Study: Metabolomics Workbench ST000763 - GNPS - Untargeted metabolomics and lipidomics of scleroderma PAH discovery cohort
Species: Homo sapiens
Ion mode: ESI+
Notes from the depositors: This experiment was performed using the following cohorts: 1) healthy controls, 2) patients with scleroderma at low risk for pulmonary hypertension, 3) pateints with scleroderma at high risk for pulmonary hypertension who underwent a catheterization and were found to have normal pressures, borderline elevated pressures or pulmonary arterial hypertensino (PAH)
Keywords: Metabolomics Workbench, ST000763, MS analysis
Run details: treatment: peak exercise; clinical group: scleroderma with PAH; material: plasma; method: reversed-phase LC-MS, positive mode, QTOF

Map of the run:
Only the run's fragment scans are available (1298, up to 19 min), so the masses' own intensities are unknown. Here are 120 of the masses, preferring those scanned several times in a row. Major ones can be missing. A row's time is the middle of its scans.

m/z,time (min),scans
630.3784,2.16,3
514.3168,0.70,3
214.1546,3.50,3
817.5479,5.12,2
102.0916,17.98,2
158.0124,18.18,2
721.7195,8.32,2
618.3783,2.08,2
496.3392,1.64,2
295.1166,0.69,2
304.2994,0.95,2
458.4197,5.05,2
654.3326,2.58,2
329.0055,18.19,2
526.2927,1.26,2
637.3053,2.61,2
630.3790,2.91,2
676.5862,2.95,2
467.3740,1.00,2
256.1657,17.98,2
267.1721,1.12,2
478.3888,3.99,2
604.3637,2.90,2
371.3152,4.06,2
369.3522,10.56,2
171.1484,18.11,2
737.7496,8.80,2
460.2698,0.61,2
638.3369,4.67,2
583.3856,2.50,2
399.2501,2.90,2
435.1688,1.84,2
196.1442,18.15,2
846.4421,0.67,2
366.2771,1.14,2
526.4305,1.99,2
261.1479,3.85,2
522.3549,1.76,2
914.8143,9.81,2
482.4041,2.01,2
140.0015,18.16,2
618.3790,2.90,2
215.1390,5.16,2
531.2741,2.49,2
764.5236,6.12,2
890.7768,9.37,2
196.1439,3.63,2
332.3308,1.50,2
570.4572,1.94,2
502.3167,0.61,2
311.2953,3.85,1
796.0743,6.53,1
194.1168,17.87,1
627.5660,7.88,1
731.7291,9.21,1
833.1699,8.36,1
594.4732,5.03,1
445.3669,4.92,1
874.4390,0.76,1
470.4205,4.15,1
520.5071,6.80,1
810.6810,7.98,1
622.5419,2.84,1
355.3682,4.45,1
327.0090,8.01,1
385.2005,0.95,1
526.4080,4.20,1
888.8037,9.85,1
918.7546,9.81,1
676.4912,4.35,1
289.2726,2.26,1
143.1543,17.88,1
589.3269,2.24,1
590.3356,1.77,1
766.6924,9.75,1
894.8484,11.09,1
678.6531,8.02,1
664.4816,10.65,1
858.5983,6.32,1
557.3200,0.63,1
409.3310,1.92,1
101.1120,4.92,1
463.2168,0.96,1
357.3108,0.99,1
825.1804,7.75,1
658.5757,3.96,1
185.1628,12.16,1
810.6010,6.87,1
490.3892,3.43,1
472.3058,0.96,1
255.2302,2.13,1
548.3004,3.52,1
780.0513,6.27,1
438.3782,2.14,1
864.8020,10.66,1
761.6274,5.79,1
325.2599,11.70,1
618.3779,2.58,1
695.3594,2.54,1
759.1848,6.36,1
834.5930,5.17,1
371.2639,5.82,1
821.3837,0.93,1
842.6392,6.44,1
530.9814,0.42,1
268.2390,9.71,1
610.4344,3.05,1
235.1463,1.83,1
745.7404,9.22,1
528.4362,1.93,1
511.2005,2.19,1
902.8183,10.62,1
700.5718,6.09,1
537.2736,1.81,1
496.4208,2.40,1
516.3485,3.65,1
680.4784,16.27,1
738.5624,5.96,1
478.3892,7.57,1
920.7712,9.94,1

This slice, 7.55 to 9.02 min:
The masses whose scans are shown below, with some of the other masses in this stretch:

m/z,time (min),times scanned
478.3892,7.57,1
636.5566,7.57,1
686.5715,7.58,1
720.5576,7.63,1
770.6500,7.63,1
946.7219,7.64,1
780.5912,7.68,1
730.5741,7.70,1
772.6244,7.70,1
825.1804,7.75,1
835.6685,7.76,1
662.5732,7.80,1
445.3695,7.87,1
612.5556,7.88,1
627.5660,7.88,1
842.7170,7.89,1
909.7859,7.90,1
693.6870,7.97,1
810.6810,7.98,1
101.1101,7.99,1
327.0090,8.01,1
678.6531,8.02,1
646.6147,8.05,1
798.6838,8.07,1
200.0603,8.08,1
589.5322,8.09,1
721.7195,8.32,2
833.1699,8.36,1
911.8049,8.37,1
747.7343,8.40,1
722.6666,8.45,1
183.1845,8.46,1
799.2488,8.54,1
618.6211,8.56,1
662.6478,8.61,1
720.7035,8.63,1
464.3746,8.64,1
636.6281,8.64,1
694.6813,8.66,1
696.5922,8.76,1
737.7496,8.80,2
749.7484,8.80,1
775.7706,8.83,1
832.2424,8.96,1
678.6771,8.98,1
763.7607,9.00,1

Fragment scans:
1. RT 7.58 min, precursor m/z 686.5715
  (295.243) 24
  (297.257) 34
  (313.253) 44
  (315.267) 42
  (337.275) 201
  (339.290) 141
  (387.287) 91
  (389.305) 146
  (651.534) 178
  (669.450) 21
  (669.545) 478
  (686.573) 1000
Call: Lipid: DG 40:6 (C43H72O5, [M+NH4]+). Only the total of carbons and double bonds is known.
Assigned peaks:
686.573 = precursor
669.545 = C43H73O5+ (loss of NH3)
651.534 = C43H71O4+ (loss of H2O + NH3)
389.305 = C25H41O3+
339.290 = C21H39O3+
337.275 = C21H37O3+
315.267 = C22H35O+
313.253 = C22H33O+
297.257 = C22H33+
295.243 = C22H31+

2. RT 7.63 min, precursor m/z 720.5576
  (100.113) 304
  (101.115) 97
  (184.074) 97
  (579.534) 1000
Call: Composition C39H79NO8P+; not identified further. Likely class: Glycerophospholipids.
Assigned peaks:
579.534 = C37H71O4+ (loss of C2H8NO4P)
184.074 = C5H15NO4P+
100.113 = C6H14N+

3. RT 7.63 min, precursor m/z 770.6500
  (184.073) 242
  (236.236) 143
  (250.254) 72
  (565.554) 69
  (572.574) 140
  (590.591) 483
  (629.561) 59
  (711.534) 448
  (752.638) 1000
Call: Likely formula C45H87NO8 ([M+H]+, ion C45H88NO8+). Likely class: Sphingolipids.
Assigned peaks:
752.638 = C45H86NO7+ (loss of H2O)
590.591 = C39H76NO2+ (loss of C6H12O6)
572.574 = C39H74NO+ (loss of C6H14O7)
565.554 = C37H73O3+
250.254 = C17H32N+
236.236 = C16H30N+

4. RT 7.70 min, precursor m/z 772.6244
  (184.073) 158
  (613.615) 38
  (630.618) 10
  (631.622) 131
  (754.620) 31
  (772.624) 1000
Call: Level 3: PC O-36:2 | C44H86NO7P | [M+H]+. Only the total of carbons and double bonds is known.
Assigned peaks:
772.624 = precursor
630.618 = C42H80NO2+ (loss of C2H7O5P)
613.615 = C39H81O4+ (loss of C5H6NO3P)
184.073 = C5H15NO4P+

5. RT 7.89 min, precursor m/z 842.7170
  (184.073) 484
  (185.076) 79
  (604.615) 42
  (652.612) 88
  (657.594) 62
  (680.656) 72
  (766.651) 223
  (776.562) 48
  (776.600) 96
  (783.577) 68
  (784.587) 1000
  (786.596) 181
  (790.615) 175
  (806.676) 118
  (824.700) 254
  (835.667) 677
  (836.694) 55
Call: Tentative composition C49H98N2O6P+. The selected precursor is its M+1 isotope peak.

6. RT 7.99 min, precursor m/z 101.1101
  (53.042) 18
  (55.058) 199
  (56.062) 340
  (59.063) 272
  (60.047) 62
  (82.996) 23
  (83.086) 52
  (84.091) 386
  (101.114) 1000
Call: Neutral losses: C3H6 to 59.063. No confident formula. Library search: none.

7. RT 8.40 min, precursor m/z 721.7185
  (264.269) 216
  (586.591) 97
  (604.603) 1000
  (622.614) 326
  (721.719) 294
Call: Candidate ion formulas, none certain: C46H93N2O3+ 0.34. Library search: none.

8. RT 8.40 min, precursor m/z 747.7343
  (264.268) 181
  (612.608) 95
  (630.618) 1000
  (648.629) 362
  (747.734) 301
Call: Tentatively the lipid Cer 48:3;O2 (C48H91NO3, [M+NH4]+).
Assigned peaks:
747.734 = precursor
648.629 = C42H82NO3+ (loss of C6H13N)
630.618 = C42H80NO2+ (loss of C6H15NO)
264.268 = C18H34N+

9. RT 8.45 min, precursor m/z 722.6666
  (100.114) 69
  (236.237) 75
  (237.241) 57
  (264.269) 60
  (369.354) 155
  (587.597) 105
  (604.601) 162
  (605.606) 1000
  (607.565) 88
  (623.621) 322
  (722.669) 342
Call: Tentative composition C45H88NO5+.
Assigned peaks:
722.669 = precursor
607.565 = C39H75O4+ (loss of C6H13NO)
605.606 = C44H77+
604.601 = C40H78NO2+ (loss of C5H10O3)
369.354 = C27H45+
264.269 = C18H34N+
236.237 = C16H30N+

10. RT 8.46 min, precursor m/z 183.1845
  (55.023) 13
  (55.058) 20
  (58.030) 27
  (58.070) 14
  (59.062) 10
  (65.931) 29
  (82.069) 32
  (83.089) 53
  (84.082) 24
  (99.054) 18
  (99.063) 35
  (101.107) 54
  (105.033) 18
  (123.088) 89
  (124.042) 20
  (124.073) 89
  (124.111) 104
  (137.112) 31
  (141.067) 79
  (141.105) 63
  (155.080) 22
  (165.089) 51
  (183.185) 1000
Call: Neutral losses: C3H9N to 124.111. Low-mass fragments fit 101.107 C5H13N2+, 84.082 C5H10N+. No confident formula. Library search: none.

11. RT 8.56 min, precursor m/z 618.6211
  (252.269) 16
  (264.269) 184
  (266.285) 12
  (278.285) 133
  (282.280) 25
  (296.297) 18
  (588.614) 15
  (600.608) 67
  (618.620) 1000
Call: Level 3: Cer 41:1;O2 | C41H81NO3 | [M+H-H2O]+. Sum composition; the individual chains are not resolved.
Assigned peaks:
618.620 = precursor
600.608 = C41H78NO+ (loss of H2O)
296.297 = C19H38NO+
282.280 = C18H36NO+
278.285 = C19H36N+
266.285 = C18H36N+
264.269 = C18H34N+
252.269 = C17H34N+

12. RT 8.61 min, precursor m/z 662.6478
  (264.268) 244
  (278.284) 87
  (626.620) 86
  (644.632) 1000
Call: Tentatively the lipid Cer 43:2;O2 (C43H83NO3, [M+H]+).
Assigned peaks:
644.632 = C43H82NO2+ (loss of H2O)
278.284 = C19H36N+
264.268 = C18H34N+

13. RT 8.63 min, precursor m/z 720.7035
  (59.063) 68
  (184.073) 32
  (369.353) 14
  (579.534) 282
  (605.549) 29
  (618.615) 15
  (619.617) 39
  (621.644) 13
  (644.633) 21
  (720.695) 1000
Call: Candidate ion formulas, none certain: C50H90NO+ 0.51. Under C50H90NO+: peaks explained: 619.617 C45H79+, 369.353 C27H45+. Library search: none.

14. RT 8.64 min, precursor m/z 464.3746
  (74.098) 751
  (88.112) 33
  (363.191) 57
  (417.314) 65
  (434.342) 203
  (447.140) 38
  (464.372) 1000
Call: Tentative composition C28H50NO4+. This scan alone may not settle the call.

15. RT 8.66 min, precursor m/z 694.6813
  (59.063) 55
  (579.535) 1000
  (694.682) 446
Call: Reads as inorganic or metal-containing ion.

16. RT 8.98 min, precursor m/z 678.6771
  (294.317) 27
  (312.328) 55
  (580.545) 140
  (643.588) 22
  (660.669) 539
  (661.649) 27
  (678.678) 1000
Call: Tentatively the lipid Cer 44:1;O2 (C44H87NO3, [M+H]+).
Assigned peaks:
678.678 = precursor
661.649 = C44H85O3+ (loss of NH3)
660.669 = C44H86NO2+ (loss of H2O)
312.328 = C20H42NO+
294.317 = C20H40N+

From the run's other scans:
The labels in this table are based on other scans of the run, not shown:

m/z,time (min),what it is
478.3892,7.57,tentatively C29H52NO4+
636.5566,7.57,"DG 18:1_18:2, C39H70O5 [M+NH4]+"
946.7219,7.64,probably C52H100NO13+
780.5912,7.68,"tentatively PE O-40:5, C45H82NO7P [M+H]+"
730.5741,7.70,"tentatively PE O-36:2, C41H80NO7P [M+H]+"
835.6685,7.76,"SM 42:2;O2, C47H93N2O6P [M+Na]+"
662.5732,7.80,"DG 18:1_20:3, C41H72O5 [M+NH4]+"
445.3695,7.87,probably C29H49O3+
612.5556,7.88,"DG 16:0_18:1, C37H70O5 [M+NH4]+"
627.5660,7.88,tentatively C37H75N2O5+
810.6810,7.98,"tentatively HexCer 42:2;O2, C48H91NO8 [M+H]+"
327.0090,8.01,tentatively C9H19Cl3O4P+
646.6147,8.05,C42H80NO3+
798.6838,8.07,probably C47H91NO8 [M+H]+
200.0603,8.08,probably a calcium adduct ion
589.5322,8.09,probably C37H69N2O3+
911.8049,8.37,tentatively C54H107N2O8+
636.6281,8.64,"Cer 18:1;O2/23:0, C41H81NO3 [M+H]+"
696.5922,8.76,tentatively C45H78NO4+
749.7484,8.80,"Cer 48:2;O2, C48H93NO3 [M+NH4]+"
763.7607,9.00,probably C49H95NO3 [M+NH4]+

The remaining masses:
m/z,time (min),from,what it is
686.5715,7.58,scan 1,"DG 40:6, C43H72O5 [M+NH4]+"
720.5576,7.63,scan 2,C39H79NO8P+
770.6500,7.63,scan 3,probably C45H87NO8 [M+H]+
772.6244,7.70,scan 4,"PC O-36:2, C44H86NO7P [M+H]+"
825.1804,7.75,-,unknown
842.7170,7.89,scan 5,perhaps an isotope peak of C49H98N2O6P+
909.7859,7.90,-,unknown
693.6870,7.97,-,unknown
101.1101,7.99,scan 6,unknown
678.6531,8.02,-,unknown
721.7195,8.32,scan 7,unknown
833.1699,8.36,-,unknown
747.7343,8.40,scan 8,"tentatively Cer 48:3;O2, C48H91NO3 [M+NH4]+"
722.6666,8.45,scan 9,tentatively C45H88NO5+
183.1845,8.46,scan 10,unknown
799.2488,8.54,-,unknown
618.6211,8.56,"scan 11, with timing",probably [M+H-H2O]+ of the molecule that gives 636.6281 (Cer 18:1;O2/23:0)
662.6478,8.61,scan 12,"tentatively Cer 43:2;O2, C43H83NO3 [M+H]+"
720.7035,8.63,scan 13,unknown
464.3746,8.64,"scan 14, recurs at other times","tentatively C28H50NO4+ (perhaps background, or a peak's tail)"
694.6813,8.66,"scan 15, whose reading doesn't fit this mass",unknown
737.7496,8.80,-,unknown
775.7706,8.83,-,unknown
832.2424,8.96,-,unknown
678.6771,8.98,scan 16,"tentatively Cer 44:1;O2, C44H87NO3 [M+H]+"

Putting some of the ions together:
- At 8.64 min, 2 masses probably come from one molecule, Cer 18:1;O2/23:0 (C41H81NO3): 636.6281 [M+H]+ and 618.6211 [M+H-H2O]+.